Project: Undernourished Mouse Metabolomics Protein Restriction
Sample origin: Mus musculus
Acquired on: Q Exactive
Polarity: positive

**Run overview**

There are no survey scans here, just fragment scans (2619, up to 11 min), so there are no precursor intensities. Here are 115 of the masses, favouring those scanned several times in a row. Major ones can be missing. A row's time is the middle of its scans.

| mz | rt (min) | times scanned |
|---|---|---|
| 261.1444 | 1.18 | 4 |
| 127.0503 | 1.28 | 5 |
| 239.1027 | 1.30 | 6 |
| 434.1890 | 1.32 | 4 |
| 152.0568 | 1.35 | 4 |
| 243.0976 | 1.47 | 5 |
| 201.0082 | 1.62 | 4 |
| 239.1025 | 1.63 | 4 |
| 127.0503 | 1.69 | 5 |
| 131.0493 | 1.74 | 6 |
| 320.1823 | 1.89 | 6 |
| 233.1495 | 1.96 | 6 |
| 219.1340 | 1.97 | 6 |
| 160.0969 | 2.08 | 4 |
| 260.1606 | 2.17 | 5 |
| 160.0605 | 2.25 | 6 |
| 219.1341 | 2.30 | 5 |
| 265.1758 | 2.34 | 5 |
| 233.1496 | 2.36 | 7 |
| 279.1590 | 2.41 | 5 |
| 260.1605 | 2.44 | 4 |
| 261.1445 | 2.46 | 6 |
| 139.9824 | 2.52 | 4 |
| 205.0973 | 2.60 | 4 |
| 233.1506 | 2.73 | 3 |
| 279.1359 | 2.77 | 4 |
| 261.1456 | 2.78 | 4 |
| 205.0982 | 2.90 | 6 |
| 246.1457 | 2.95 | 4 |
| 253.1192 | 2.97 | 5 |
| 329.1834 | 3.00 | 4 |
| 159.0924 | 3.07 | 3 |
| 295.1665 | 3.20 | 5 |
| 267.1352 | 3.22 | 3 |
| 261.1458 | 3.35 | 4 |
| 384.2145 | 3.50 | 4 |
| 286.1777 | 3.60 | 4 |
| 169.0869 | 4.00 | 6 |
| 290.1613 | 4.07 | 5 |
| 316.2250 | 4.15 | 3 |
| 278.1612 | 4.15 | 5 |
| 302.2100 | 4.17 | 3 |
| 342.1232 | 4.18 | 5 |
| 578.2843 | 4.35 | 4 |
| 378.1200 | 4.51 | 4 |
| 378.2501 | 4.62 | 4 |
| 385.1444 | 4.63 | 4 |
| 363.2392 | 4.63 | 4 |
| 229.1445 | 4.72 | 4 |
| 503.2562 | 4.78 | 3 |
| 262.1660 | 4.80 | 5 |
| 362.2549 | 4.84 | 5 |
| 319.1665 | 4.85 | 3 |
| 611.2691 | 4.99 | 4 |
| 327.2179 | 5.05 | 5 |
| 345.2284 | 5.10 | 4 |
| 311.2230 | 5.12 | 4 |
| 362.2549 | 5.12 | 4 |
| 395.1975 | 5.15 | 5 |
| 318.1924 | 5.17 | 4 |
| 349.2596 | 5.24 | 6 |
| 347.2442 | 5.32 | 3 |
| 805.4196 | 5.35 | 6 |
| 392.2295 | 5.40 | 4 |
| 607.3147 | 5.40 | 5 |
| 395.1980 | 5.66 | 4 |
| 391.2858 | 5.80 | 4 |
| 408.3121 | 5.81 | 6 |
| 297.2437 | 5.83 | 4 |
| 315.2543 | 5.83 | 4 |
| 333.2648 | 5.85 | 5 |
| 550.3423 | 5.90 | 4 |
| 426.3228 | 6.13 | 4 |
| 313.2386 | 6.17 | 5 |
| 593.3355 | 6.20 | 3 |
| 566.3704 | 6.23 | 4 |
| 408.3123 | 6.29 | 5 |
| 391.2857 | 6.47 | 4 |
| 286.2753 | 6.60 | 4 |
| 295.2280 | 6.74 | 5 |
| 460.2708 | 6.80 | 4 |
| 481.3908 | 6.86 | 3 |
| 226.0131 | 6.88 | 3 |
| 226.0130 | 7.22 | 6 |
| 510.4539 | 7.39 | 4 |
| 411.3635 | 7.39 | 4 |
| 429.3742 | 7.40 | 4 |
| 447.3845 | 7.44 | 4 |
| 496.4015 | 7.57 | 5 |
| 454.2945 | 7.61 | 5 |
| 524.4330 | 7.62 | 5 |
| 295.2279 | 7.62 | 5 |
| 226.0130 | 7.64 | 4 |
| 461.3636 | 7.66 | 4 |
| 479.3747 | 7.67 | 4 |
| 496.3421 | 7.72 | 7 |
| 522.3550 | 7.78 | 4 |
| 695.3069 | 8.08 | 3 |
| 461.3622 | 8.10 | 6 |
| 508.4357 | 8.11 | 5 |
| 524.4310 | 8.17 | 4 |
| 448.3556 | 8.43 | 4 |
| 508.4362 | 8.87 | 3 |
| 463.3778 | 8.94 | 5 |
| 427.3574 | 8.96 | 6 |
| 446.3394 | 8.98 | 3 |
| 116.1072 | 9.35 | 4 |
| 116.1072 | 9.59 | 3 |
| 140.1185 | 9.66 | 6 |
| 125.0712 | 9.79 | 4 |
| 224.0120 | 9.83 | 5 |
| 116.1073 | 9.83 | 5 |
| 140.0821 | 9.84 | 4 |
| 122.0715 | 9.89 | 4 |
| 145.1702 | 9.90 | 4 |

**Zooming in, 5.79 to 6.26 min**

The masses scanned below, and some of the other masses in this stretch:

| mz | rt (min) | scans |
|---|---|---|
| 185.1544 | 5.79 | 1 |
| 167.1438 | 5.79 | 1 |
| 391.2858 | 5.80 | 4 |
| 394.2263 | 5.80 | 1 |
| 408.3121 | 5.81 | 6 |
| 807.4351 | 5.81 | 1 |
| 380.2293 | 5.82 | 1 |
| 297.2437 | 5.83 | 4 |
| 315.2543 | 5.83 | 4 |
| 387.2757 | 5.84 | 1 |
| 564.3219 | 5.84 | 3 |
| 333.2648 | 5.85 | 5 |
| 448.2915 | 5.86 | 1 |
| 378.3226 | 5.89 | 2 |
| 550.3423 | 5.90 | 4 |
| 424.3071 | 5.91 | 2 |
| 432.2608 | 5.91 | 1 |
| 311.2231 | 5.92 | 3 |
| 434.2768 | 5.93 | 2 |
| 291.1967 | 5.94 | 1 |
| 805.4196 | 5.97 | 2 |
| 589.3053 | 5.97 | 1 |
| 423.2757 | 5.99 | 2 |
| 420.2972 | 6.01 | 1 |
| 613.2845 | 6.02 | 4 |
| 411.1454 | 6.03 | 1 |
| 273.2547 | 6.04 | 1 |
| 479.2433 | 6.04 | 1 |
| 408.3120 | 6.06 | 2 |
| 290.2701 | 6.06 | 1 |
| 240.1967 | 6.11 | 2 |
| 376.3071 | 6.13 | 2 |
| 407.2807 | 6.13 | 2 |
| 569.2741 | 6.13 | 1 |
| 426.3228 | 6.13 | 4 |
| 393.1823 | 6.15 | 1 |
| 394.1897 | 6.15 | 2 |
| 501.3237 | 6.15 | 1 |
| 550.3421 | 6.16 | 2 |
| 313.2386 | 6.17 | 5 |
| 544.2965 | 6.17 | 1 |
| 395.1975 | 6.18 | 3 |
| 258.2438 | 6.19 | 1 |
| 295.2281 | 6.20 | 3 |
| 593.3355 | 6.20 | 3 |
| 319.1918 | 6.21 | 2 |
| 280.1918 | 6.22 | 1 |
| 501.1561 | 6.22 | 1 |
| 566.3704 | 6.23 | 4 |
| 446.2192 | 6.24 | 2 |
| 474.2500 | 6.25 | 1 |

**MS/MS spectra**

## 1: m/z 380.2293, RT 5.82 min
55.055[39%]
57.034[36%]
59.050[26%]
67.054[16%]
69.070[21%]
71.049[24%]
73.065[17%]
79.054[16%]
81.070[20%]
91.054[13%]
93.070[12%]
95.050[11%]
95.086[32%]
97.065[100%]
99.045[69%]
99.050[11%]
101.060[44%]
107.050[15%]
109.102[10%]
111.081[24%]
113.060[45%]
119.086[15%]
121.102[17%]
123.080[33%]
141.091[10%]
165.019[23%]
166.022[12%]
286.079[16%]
Likely formula C17H30O8 ([M+NH4]+, ion C17H34NO8+). (p = 0.94).
Peak formulas, by exact mass: 55.055: C4H7+; 57.034: C3H5O+; 59.050: C3H7O+; 67.054: C5H7+; 69.070: C5H9+; 71.049: C4H7O+; 73.065: C4H9O+; 79.054: C6H7+; 81.070: C6H9+; 91.054: C7H7+; 93.070: C7H9+; 95.050: C6H7O+; 95.086: C7H11+; 97.065: C6H9O+; 99.045: C5H7O2+; 101.060: C5H9O2+; 107.050: C7H7O+; 109.102: C8H13+; 111.081: C7H11O+; 113.060: C6H9O2+; 119.086: C9H11+; 121.102: C9H13+; 123.080: C8H11O+; 141.091: C8H13O2+; 165.019: C8H5O4+

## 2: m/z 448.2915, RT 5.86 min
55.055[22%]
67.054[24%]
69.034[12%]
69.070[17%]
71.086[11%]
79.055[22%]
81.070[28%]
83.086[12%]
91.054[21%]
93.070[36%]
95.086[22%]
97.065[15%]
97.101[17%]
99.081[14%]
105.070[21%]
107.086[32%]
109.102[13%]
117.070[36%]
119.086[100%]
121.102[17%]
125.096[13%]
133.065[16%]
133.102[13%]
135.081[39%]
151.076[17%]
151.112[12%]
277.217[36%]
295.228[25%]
Ion formula probably C22H42NO8+. (p = 0.53).
Peak formulas, by exact mass: 55.055: C4H7+; 67.054: C5H7+; 69.034: C4H5O+; 69.070: C5H9+; 71.086: C5H11+; 79.055: C6H7+; 81.070: C6H9+; 83.086: C6H11+; 91.054: C7H7+; 93.070: C7H9+; 95.086: C7H11+; 97.065: C6H9O+; 97.101: C7H13+; 99.081: C6H11O+; 105.070: C8H9+; 107.086: C8H11+; 109.102: C8H13+; 117.070: C9H9+; 119.086: C9H11+; 121.102: C9H13+; 125.096: C8H13O+; 133.065: C9H9O+; 133.102: C10H13+; 135.081: C9H11O+; 151.076: C9H11O2+; 151.112: C10H15O+; 295.228: C18H31O3+ (loss of C4H11NO5)

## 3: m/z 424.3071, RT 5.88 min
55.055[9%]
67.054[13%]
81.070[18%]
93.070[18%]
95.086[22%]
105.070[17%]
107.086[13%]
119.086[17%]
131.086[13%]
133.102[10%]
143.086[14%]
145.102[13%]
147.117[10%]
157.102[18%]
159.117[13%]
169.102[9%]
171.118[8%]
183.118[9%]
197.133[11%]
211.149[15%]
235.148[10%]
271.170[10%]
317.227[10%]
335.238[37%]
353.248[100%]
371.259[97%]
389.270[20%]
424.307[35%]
Likely formula C24H38O5 ([M+NH4]+, ion C24H42NO5+). (p = 0.97). Likely class: Steroids and steroid derivatives.
Chance of each structure for C24H38O5 [M+NH4]+: 3-Dehydrocholic acid, CC(CCC(=O)O)C1CCC2C3C(O)CC4CC(=O)CCC4(C)C3CC(O)C12C 0.41; CC(CCC(=O)O)C1CCC2C3CCC4CC(O)CC(=O)C4(C)C3CC(O)C12C 0.04; CC(CCC(=O)O)C1CCC2C3C(=O)CC4CC(O)CCC4(C)C3C(O)CC12C 0.03; none of these 0.52
Peak formulas, by exact mass: 55.055: C4H7+; 67.054: C5H7+; 81.070: C6H9+; 93.070: C7H9+; 95.086: C7H11+; 105.070: C8H9+; 107.086: C8H11+; 119.086: C9H11+; 131.086: C10H11+; 133.102: C10H13+; 143.086: C11H11+; 145.102: C11H13+; 147.117: C11H15+; 157.102: C12H13+; 159.117: C12H15+; 169.102: C13H13+; 171.118: C13H15+; 183.118: C14H15+; 197.133: C15H17+; 211.149: C16H19+; 335.238: C24H31O+; 353.248: C24H33O2+; 371.259: C24H35O3+ (loss of 2 H2O + NH3); 389.270: C24H37O4+ (loss of H2O + NH3); 424.307: C24H42NO5+ (precursor)

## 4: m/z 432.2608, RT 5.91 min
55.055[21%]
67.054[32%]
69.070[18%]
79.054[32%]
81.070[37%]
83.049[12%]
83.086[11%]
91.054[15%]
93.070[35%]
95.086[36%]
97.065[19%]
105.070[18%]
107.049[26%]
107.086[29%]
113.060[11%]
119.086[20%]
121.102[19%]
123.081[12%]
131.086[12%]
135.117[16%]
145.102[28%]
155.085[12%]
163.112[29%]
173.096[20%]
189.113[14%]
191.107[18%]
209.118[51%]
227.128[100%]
Likely formula C21H34O8 ([M+NH4]+, ion C21H38NO8+). (p = 0.91).
Peak formulas, by exact mass: 55.055: C4H7+; 67.054: C5H7+; 69.070: C5H9+; 79.054: C6H7+; 81.070: C6H9+; 83.049: C5H7O+; 83.086: C6H11+; 91.054: C7H7+; 93.070: C7H9+; 95.086: C7H11+; 97.065: C6H9O+; 105.070: C8H9+; 107.049: C7H7O+; 107.086: C8H11+; 113.060: C6H9O2+; 119.086: C9H11+; 121.102: C9H13+; 123.081: C8H11O+; 131.086: C10H11+; 135.117: C10H15+; 145.102: C11H13+; 155.085: C12H11+; 163.112: C11H15O+; 173.096: C12H13O+; 189.113: C9H17O4+; 191.107: C12H15O2+; 209.118: C12H17O3+; 227.128: C12H19O4+

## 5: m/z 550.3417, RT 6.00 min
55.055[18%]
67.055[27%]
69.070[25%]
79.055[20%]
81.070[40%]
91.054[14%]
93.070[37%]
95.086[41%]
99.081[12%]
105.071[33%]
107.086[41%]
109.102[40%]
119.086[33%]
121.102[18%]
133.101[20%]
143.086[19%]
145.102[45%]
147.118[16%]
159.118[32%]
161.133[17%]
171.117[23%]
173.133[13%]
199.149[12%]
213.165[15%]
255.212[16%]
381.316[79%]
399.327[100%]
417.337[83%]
[M+NH4]+ of C27H48O8S; probably 5b-Cyprinol sulfate, CC(CCCC(CO)COS(=O)(=O)O)C1CCC2C3C(O)CC4CC(O)CCC4(C)C3CC(O)C12C or a near isomer. (p = 0.90). Likely class: Steroids and steroid derivatives.
Chance of each structure for C27H48O8S [M+NH4]+: 5b-Cyprinol sulfate, CC(CCCC(CO)COS(=O)(=O)O)C1CCC2C3C(O)CC4CC(O)CCC4(C)C3CC(O)C12C 0.36; CC(CCCC(C)(O)COS(=O)(=O)O)C1CCC2C3C(O)CC4CC(O)CCC4(C)C3CC(O)C12C 0.08; CC(COS(=O)(=O)O)C(O)CCC(C)C1CCC2C3C(O)CC4CC(O)CCC4(C)C3CC(O)C12C 0.04; none of these 0.52
Peak formulas, by exact mass: 55.055: C4H7+; 67.055: C5H7+; 69.070: C5H9+; 79.055: C6H7+; 81.070: C6H9+; 91.054: C7H7+; 93.070: C7H9+; 95.086: C7H11+; 99.081: C6H11O+; 105.071: C8H9+; 107.086: C8H11+; 109.102: C8H13+; 119.086: C9H11+; 121.102: C9H13+; 133.101: C10H13+; 143.086: C11H11+; 145.102: C11H13+; 147.118: C11H15+; 159.118: C12H15+; 161.133: C12H17+; 171.117: C13H15+; 173.133: C13H17+; 199.149: C15H19+; 213.165: C16H21+; 255.212: C19H27+; 381.316: C24H45OS+ (loss of C3H7NO7); 399.327: C24H47O2S+ (loss of C3H5NO6); 417.337: C24H49O3S+ (loss of C3H3NO5)

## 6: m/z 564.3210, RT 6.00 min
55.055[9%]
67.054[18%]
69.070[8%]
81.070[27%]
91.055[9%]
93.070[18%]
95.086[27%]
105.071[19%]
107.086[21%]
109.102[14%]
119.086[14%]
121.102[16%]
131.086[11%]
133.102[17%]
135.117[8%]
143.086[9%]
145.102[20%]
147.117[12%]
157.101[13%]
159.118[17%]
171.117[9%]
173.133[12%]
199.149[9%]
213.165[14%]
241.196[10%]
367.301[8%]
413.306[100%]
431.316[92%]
Likely formula C27H46O9S ([M+NH4]+, ion C27H50NO9S+). (p = 0.97). Likely class: Steroids and steroid derivatives.
Peak formulas, by exact mass: 55.055: C4H7+; 67.054: C5H7+; 69.070: C5H9+; 81.070: C6H9+; 91.055: C7H7+; 93.070: C7H9+; 95.086: C7H11+; 105.071: C8H9+; 107.086: C8H11+; 109.102: C8H13+; 119.086: C9H11+; 121.102: C9H13+; 131.086: C10H11+; 133.102: C10H13+; 135.117: C10H15+; 143.086: C11H11+; 145.102: C11H13+; 147.117: C11H15+; 157.101: C12H13+; 159.118: C12H15+; 171.117: C13H15+; 173.133: C13H17+; 199.149: C15H19+; 213.165: C16H21+; 241.196: C18H25+; 413.306: C24H45O3S+ (loss of C3H5NO6)

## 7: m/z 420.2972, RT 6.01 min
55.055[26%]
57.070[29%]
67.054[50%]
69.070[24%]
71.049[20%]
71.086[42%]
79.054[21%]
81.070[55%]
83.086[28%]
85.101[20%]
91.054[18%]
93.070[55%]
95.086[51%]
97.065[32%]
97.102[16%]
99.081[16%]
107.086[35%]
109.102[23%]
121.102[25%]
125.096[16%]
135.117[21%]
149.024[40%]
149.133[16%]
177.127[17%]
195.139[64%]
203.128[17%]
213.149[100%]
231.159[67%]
Ion formula probably C21H42NO7+. (p = 0.66).
Peak formulas, by exact mass: 55.055: C4H7+; 57.070: C4H9+; 67.054: C5H7+; 69.070: C5H9+; 71.049: C4H7O+; 71.086: C5H11+; 79.054: C6H7+; 81.070: C6H9+; 83.086: C6H11+; 85.101: C6H13+; 91.054: C7H7+; 93.070: C7H9+; 95.086: C7H11+; 97.065: C6H9O+; 97.102: C7H13+; 99.081: C6H11O+; 107.086: C8H11+; 109.102: C8H13+; 121.102: C9H13+; 125.096: C8H13O+; 135.117: C10H15+; 149.024: C8H5O3+; 149.133: C11H17+; 177.127: C12H17O+; 195.139: C12H19O2+; 203.128: C10H19O4+; 213.149: C12H21O3+; 231.159: C12H23O4+ (loss of C9H19NO3)

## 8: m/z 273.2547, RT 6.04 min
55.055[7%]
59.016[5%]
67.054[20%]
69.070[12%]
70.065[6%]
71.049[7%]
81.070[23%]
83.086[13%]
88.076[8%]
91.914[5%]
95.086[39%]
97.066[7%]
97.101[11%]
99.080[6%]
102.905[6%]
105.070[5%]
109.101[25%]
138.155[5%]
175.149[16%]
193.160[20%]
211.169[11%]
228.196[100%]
Ion formula probably C15H33N2O2+. A better scan would help confirm this. (p = 0.60).
Peak formulas, by exact mass: 55.055: C4H7+; 67.054: C5H7+; 69.070: C5H9+; 70.065: C4H8N+; 71.049: C4H7O+; 81.070: C6H9+; 83.086: C6H11+ (loss of C9H22N2O2); 88.076: C4H10NO+ (loss of C11H23NO); 95.086: C7H11+; 97.066: C6H9O+; 97.101: C7H13+ (loss of C8H20N2O2); 99.080: C6H11O+ (loss of C9H22N2O); 105.070: C8H9+; 109.101: C8H13+; 228.196: C13H26NO2+ (loss of C2H7N)

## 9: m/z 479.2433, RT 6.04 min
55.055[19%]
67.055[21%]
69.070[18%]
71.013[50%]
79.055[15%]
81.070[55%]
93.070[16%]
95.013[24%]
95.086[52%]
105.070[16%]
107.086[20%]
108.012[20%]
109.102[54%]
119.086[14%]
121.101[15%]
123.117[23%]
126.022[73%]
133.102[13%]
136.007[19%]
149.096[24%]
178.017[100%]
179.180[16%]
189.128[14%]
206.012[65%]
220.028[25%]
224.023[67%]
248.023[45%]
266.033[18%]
Fragments with one fitting formula: 133.102 C10H13+, 121.101 C9H13+, 119.086 C9H11+, 109.102 C8H13+, 107.086 C8H11+, 95.086 C7H11+, 95.013 C5H3O2+, 93.070 C7H9+, 81.070 C6H9+, 79.055 C6H7+, 71.013 C3H3O2+, 69.070 C5H9+, 67.055 C5H7+, 55.055 C4H7+. Formula candidates: C22H40O9P+, score 0.16.

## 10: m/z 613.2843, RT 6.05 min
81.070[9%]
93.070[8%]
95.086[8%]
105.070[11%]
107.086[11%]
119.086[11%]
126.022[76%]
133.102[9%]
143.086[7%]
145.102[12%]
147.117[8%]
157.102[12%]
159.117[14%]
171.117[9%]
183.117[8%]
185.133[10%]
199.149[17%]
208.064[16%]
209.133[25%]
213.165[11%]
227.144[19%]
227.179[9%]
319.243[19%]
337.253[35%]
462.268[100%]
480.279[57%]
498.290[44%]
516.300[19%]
[M+NH4]+ of C26H45NO10S2; a weak lead is 3-Sulfocholyltaurine, CC(CCC(=O)NCCS(=O)(=O)O)C1CCC2C3C(O)CC4CC(OS(=O)(=O)O)CCC4(C)C3CC(O)C12C or something close to it. (p = 0.52). Likely class: Steroids and steroid derivatives.
Chance of each structure for C26H45NO10S2 [M+NH4]+: 3-Sulfocholyltaurine, CC(CCC(=O)NCCS(=O)(=O)O)C1CCC2C3C(O)CC4CC(OS(=O)(=O)O)CCC4(C)C3CC(O)C12C 0.26; CC(CCC(=O)NCCS(=O)(=O)O)C1CCC2C3C(OS(=O)(=O)O)CC4CC(O)CCC4(C)C3CC(O)C12C 0.16; none of these 0.58
Peak formulas, by exact mass: 81.070: C6H9+; 93.070: C7H9+; 95.086: C7H11+; 105.070: C8H9+; 107.086: C8H11+; 119.086: C9H11+; 126.022: C2H8NO3S+; 133.102: C10H13+; 143.086: C11H11+; 145.102: C11H13+; 147.117: C11H15+; 157.102: C12H13+; 159.117: C12H15+; 171.117: C13H15+; 183.117: C14H15+; 185.133: C14H17+; 199.149: C15H19+; 208.064: C7H14NO4S+; 213.165: C16H21+; 227.144: C16H19O+; 227.179: C17H23+; 498.290: C23H48NO6S2+ (loss of C3HNO4); 516.300: C26H46NO7S+ (loss of H3NO3S)

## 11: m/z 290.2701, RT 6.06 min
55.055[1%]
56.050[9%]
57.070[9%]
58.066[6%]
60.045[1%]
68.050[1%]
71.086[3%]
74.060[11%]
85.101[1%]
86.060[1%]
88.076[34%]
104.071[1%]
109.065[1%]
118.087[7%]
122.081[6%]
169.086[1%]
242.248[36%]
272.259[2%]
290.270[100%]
Likely formula C16H35NO3 ([M+H]+, ion C16H36NO3+). (p = 0.89). Likely class: Organonitrogen compounds.
Chance of each structure for C16H35NO3 [M+H]+: N,N-bis(2-hydroxyethyl)dodecan-1-amine oxide, CCCCCCCCCCCC[N+]([O-])(CCO)CCO 0.49; none of these 0.51
Peak formulas, by exact mass: 56.050: C3H6N+; 57.070: C4H9+; 58.066: C3H8N+; 60.045: C2H6NO+; 71.086: C5H11+; 74.060: C3H8NO+; 88.076: C4H10NO+; 118.087: C5H12NO2+ (loss of C11H24O); 122.081: C4H12NO3+ (loss of C12H24); 242.248: C15H32NO+ (loss of CH4O2); 272.259: C16H34NO2+ (loss of H2O); 290.270: C16H36NO3+ (precursor)

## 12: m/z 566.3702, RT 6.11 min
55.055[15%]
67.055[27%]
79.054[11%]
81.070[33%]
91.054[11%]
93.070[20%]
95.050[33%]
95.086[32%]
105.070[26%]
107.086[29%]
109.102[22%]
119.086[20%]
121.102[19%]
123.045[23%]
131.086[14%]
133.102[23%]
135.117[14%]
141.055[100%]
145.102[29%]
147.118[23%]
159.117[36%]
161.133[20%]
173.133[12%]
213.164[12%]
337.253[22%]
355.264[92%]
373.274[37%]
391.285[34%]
Likely formula C31H48O8 ([M+NH4]+, ion C31H52NO8+). (p = 0.81).
Peak formulas, by exact mass: 55.055: C4H7+; 67.055: C5H7+; 79.054: C6H7+; 81.070: C6H9+; 91.054: C7H7+; 93.070: C7H9+; 95.050: C6H7O+; 95.086: C7H11+; 105.070: C8H9+; 107.086: C8H11+; 109.102: C8H13+; 119.086: C9H11+; 121.102: C9H13+; 123.045: C7H7O2+; 131.086: C10H11+; 133.102: C10H13+; 135.117: C10H15+; 141.055: C7H9O3+; 145.102: C11H13+; 147.118: C11H15+; 159.117: C12H15+; 161.133: C12H17+; 173.133: C13H17+; 213.164: C16H21+; 355.264: C24H35O2+; 373.274: C24H37O3+ (loss of C7H15NO5); 391.285: C24H39O4+ (loss of C7H13NO4)

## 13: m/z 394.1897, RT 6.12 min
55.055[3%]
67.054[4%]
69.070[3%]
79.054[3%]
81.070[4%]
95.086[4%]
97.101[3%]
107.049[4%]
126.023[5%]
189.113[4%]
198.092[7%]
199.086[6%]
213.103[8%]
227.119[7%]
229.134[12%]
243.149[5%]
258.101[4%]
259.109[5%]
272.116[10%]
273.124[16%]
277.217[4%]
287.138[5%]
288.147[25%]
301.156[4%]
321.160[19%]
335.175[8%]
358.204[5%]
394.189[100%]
Likely metal adduct ion. (p = 0.58)

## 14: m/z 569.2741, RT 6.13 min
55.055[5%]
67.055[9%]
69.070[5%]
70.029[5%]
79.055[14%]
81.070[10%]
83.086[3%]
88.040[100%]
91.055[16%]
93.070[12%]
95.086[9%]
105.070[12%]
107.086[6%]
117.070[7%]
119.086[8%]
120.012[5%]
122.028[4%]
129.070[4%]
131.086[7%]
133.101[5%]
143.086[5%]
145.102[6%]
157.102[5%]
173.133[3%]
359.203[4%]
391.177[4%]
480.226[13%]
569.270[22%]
Likely formula C28H44N2O6S2 ([M+H]+, ion C28H45N2O6S2+). (p = 0.78).
Peak formulas, by exact mass: 55.055: C4H7+; 67.055: C5H7+; 69.070: C5H9+; 70.029: C3H4NO+; 79.055: C6H7+; 81.070: C6H9+; 88.040: C3H6NO2+; 91.055: C7H7+; 93.070: C7H9+; 95.086: C7H11+; 105.070: C8H9+; 107.086: C8H11+; 117.070: C9H9+; 119.086: C9H11+; 120.012: C3H6NO2S+; 122.028: C3H8NO2S+; 129.070: C10H9+; 131.086: C10H11+; 133.101: C10H13+; 143.086: C11H11+; 145.102: C11H13+; 157.102: C12H13+; 480.226: C25H38NO4S2+ (loss of C3H7NO2); 569.270: C28H45N2O6S2+ (precursor)

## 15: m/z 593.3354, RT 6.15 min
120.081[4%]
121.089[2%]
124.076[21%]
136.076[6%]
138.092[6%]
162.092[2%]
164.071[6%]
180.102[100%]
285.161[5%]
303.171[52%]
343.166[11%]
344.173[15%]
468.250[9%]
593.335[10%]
Likely Urobilinogen, CCC1=C(C)C(Cc2[nH]c(Cc3[nH]c(CC4NC(=O)C(C)=C4CC)c(C)c3CCC(=O)O)c(CCC(=O)O)c2C)NC1=O (C33H44N4O6, [M+H]+). (p = 0.71). Likely class: Tetrapyrroles and derivatives.
Chance of each structure for C33H44N4O6 [M+H]+: Urobilinogen, CCC1=C(C)C(Cc2[nH]c(Cc3[nH]c(CC4NC(=O)C(C)=C4CC)c(C)c3CCC(=O)O)c(CCC(=O)O)c2C)NC1=O 0.71; CCC1=C(C)C(Cc2[nH]c(Cc3[nH]c(CC4NC(=O)C(CC)=C4C)c(C)c3CCC(=O)O)c(CCC(=O)O)c2C)NC1=O 0.06; none of these 0.23
Peak formulas, by exact mass: 120.081: C8H10N+; 124.076: C7H10NO+; 136.076: C8H10NO+; 138.092: C8H12NO+; 164.071: C9H10NO2+; 180.102: C10H14NO2+; 285.161: C17H21N2O2+; 303.171: C17H23N2O3+; 343.166: C19H23N2O4+; 593.335: C33H45N4O6+ (precursor)

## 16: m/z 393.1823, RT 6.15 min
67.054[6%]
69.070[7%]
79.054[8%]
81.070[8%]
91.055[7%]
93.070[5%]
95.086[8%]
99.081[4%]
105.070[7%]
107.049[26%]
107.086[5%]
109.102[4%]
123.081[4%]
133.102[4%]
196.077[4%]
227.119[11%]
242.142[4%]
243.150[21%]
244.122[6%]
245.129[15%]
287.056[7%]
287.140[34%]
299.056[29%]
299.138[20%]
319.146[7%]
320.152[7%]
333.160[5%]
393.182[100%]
Ion formula probably C23H25N2O4+. A better scan would help confirm this. (p = 0.73).
Peak formulas, by exact mass: 67.054: C5H7+; 69.070: C5H9+; 79.054: C6H7+; 81.070: C6H9+; 91.055: C7H7+; 93.070: C7H9+; 95.086: C7H11+; 99.081: C6H11O+; 105.070: C8H9+; 107.049: C7H7O+; 107.086: C8H11+; 109.102: C8H13+; 123.081: C8H11O+; 133.102: C10H13+; 196.077: C13H10NO+ (loss of C10H15NO3); 227.119: C14H15N2O+ (loss of C9H10O3); 243.150: C15H19N2O+ (loss of C8H6O3); 245.129: C14H17N2O2+ (loss of C9H8O2); 287.140: C16H19N2O3+ (loss of C7H6O); 299.138: C17H19N2O3+ (loss of C6H6O); 319.146: C20H19N2O2+ (loss of C3H6O2); 333.160: C21H21N2O2+ (loss of C2H4O2); 393.182: C23H25N2O4+ (precursor)

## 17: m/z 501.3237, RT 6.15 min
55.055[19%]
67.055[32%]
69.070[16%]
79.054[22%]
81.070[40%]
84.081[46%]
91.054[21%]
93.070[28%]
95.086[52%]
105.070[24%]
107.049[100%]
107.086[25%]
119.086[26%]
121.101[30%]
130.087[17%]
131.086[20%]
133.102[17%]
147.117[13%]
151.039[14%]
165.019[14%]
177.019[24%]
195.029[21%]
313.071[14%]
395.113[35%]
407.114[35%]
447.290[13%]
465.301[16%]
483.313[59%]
Neutral losses: H2O to 483.313, 2 H2O to 465.301, 3 H2O to 447.290. Fragments with one fitting formula: 147.117 C11H15+, 133.102 C10H13+, 131.086 C10H11+, 119.086 C9H11+, 107.086 C8H11+, 105.070 C8H9+, 95.086 C7H11+, 93.070 C7H9+, 91.054 C7H7+, 84.081 C5H10N+, 81.070 C6H9+, 79.054 C6H7+, 69.070 C5H9+, 67.055 C5H7+, 55.055 C4H7+.

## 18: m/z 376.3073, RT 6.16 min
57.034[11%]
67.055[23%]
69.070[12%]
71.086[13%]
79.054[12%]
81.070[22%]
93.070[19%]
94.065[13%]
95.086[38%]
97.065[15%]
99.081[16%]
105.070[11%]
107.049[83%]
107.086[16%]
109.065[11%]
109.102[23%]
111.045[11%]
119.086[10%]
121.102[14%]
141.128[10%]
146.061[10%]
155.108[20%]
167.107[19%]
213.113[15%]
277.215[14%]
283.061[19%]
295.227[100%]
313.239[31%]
Likely formula C20H38O5 ([M+NH4]+, ion C20H42NO5+). (p = 0.89). Likely class: Fatty Acyls. A better scan would help confirm this.
Peak formulas, by exact mass: 57.034: C3H5O+; 67.055: C5H7+; 69.070: C5H9+; 71.086: C5H11+; 79.054: C6H7+; 81.070: C6H9+; 93.070: C7H9+; 95.086: C7H11+; 97.065: C6H9O+; 99.081: C6H11O+; 105.070: C8H9+; 107.049: C7H7O+; 107.086: C8H11+; 109.065: C7H9O+; 109.102: C8H13+; 111.045: C6H7O2+; 119.086: C9H11+; 121.102: C9H13+; 141.128: C9H17O+; 155.108: C9H15O2+; 167.107: C10H15O2+; 277.215: C18H29O2+; 295.227: C18H31O3+; 313.239: C18H33O4+

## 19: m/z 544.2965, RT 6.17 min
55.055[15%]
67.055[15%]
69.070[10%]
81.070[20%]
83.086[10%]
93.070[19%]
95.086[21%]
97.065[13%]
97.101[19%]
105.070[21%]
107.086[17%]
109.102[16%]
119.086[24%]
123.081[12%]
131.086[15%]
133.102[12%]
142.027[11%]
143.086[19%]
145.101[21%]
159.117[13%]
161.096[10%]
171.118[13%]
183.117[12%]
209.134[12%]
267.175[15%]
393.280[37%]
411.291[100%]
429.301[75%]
Likely formula C27H42O8S ([M+NH4]+, ion C27H46NO8S+). (p = 0.97). Likely class: Steroids and steroid derivatives.
Peak formulas, by exact mass: 55.055: C4H7+; 67.055: C5H7+; 69.070: C5H9+; 81.070: C6H9+; 83.086: C6H11+; 93.070: C7H9+; 95.086: C7H11+; 97.065: C6H9O+; 97.101: C7H13+; 105.070: C8H9+; 107.086: C8H11+; 109.102: C8H13+; 119.086: C9H11+; 123.081: C8H11O+; 131.086: C10H11+; 133.102: C10H13+; 143.086: C11H11+; 145.101: C11H13+; 159.117: C12H15+; 161.096: C11H13O+; 171.118: C13H15+; 183.117: C14H15+; 209.134: C16H17+; 267.175: C19H23O+; 393.280: C24H41O2S+ (loss of C3H5NO6); 411.291: C24H43O3S+ (loss of C3H3NO5); 429.301: C24H45O4S+ (loss of C3HNO4)

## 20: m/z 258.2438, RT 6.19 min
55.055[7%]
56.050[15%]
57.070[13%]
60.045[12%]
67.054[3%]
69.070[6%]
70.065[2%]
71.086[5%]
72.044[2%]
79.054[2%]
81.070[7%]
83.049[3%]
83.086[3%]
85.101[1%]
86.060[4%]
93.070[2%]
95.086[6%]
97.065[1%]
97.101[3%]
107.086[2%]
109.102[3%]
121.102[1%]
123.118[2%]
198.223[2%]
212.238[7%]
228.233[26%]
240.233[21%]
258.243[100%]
Ion formula C15H32NO2+; adduct and structure open. A better scan would help confirm this. (p = 0.95).
Peak formulas, by exact mass: 55.055: C4H7+; 56.050: C3H6N+; 57.070: C4H9+; 60.045: C2H6NO+ (loss of C13H26O); 67.054: C5H7+; 69.070: C5H9+ (loss of C10H23NO2); 70.065: C4H8N+ (loss of C11H24O2); 71.086: C5H11+ (loss of C10H21NO2); 72.044: C3H6NO+ (loss of C12H26O); 79.054: C6H7+; 81.070: C6H9+; 83.049: C5H7O+; 83.086: C6H11+ (loss of C9H21NO2); 85.101: C6H13+ (loss of C9H19NO2); 86.060: C4H8NO+ (loss of C11H24O); 93.070: C7H9+; 95.086: C7H11+; 97.065: C6H9O+; 97.101: C7H13+ (loss of C8H19NO2); 107.086: C8H11+; 109.102: C8H13+; 121.102: C9H13+; 123.118: C9H15+; 198.223: C13H28N+ (loss of C2H4O2); 212.238: C14H30N+ (loss of CH2O2); 228.233: C14H30NO+ (loss of CH2O); 240.233: C15H30NO+ (loss of H2O); 258.243: C15H32NO2+ (precursor)

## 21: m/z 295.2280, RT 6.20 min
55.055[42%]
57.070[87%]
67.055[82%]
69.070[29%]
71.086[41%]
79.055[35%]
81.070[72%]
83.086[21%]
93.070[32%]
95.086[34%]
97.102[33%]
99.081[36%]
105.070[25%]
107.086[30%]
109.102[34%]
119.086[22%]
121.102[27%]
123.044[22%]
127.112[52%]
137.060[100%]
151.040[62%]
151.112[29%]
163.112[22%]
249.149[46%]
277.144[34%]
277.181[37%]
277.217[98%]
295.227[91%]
Ion formula C18H31O3+; adduct and structure open. (p = 1.00).
Peak formulas, by exact mass: 55.055: C4H7+; 57.070: C4H9+; 67.055: C5H7+; 69.070: C5H9+; 71.086: C5H11+; 79.055: C6H7+; 81.070: C6H9+; 83.086: C6H11+; 93.070: C7H9+; 95.086: C7H11+; 97.102: C7H13+ (loss of C11H18O3); 99.081: C6H11O+ (loss of C12H20O2); 105.070: C8H9+ (loss of C10H22O3); 107.086: C8H11+ (loss of C10H20O3); 109.102: C8H13+ (loss of C10H18O3); 119.086: C9H11+ (loss of C9H20O3); 121.102: C9H13+ (loss of C9H18O3); 123.044: C7H7O2+ (loss of C11H24O); 127.112: C8H15O+ (loss of C10H16O2); 137.060: C8H9O2+ (loss of C10H22O); 151.112: C10H15O+ (loss of C8H16O2); 163.112: C11H15O+ (loss of C7H16O2); 277.217: C18H29O2+ (loss of H2O); 295.227: C18H31O3+ (precursor)

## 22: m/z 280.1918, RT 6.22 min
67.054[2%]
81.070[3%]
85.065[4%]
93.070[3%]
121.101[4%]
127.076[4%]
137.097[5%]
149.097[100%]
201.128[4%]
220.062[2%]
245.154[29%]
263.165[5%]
Ion formula probably C16H26NO3+. The call may need more than this one scan. (p = 0.50).
Peak formulas, by exact mass: 85.065: C5H9O+ (loss of C11H17NO2); 127.076: C7H11O2+ (loss of C9H15NO); 137.097: C9H13O+ (loss of C7H13NO2); 149.097: C10H13O+ (loss of C6H13NO2); 201.128: C14H17O+; 245.154: C16H21O2+ (loss of H2O + NH3); 263.165: C16H23O3+ (loss of NH3)

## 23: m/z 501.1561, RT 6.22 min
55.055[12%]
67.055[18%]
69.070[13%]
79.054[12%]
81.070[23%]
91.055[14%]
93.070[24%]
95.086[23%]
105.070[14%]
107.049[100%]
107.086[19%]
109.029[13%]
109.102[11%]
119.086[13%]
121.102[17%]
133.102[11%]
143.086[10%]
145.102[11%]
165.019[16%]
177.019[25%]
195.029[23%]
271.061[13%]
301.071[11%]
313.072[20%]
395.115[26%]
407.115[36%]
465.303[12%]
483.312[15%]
Likely formula C29H24O8 ([M+H]+, ion C29H25O8+). (p = 0.90).
Chance of each structure for C29H24O8 [M+H]+: gericudranin D, O=C1c2c(O)c(Cc3ccc(O)cc3)c(O)c(Cc3ccc(O)cc3)c2OC(c2ccc(O)cc2)C1O 0.12; none of these 0.88
Peak formulas, by exact mass: 55.055: C4H7+; 67.055: C5H7+; 69.070: C5H9+; 79.054: C6H7+; 81.070: C6H9+; 91.055: C7H7+; 93.070: C7H9+; 95.086: C7H11+; 105.070: C8H9+; 107.049: C7H7O+; 107.086: C8H11+; 109.029: C6H5O2+; 109.102: C8H13+; 119.086: C9H11+; 121.102: C9H13+; 133.102: C10H13+; 143.086: C11H11+; 145.102: C11H13+; 165.019: C8H5O4+; 177.019: C9H5O4+; 195.029: C9H7O5+; 271.061: C15H11O5+; 301.071: C16H13O6+; 313.072: C17H13O6+ (loss of C12H12O2); 395.115: C22H19O7+ (loss of C7H6O); 407.115: C23H19O7+ (loss of C6H6O)

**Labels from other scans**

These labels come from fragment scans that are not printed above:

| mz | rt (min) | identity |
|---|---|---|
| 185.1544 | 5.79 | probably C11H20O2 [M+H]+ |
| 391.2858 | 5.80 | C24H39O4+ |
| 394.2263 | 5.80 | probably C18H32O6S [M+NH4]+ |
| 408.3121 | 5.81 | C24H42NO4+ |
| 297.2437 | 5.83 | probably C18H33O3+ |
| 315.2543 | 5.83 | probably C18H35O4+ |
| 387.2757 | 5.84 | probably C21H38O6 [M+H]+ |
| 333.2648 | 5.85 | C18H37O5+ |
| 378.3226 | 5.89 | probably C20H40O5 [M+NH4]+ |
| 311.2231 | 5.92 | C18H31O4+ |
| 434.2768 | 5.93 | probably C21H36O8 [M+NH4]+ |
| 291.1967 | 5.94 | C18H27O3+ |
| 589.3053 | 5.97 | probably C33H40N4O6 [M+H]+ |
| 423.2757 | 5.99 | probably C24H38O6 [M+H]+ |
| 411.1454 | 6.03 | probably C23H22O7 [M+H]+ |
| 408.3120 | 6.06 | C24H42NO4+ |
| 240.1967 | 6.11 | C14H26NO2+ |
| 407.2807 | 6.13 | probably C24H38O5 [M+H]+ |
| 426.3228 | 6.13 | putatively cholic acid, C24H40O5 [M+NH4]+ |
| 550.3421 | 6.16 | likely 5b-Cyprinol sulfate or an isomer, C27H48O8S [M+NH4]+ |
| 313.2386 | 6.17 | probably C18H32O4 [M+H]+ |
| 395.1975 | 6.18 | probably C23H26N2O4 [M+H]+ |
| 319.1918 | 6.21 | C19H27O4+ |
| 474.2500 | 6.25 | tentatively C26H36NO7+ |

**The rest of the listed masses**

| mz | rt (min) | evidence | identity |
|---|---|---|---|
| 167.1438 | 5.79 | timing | probably [M+H-H2O]+ of the molecule that gives 185.1544 (C11H20O2) |
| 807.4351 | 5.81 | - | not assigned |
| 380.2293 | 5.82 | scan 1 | probably C17H30O8 [M+NH4]+ |
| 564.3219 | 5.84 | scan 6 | probably C27H46O9S [M+NH4]+ |
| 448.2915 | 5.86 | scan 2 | tentatively C22H42NO8+ |
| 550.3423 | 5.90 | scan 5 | likely 5b-Cyprinol sulfate or an isomer, C27H48O8S [M+NH4]+ |
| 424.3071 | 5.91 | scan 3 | probably C24H38O5 [M+NH4]+ |
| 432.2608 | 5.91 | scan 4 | probably C21H34O8 [M+NH4]+ |
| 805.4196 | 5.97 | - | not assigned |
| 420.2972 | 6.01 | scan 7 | tentatively C21H42NO7+ |
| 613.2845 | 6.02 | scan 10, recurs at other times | tentatively 3-Sulfocholyltaurine or an isomer, C26H45NO10S2 [M+NH4]+ (perhaps background, or a peak's tail) |
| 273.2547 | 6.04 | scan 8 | tentatively C15H33N2O2+ |
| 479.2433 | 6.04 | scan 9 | not assigned |
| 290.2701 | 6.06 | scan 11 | probably C16H35NO3 [M+H]+ |
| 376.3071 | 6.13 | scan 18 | probably C20H38O5 [M+NH4]+ |
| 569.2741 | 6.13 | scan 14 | probably C28H44N2O6S2 [M+H]+ |
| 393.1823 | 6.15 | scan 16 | tentatively C23H25N2O4+ |
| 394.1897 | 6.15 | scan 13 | probably a metal adduct ion |
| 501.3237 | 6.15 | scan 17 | not assigned |
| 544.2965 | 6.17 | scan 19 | probably C27H42O8S [M+NH4]+ |
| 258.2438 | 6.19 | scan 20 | probably C15H32NO2+ |
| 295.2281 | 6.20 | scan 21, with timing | probably [M+H-H2O]+ of the molecule that gives 313.2386 (C18H32O4) |
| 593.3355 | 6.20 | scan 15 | likely Urobilinogen, C33H44N4O6 [M+H]+ |
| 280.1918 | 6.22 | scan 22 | tentatively C16H26NO3+ |
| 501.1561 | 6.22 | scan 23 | probably C29H24O8 [M+H]+ |
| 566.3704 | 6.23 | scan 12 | probably C31H48O8 [M+NH4]+ |
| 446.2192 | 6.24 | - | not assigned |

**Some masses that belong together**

- At 5.79 min, 2 masses probably come from one molecule, C11H20O2: 185.1544 [M+H]+ and 167.1438 [M+H-H2O]+.
- At 6.17 min, 2 masses probably come from one molecule, C18H32O4: 313.2386 [M+H]+ and 295.2281 [M+H-H2O]+.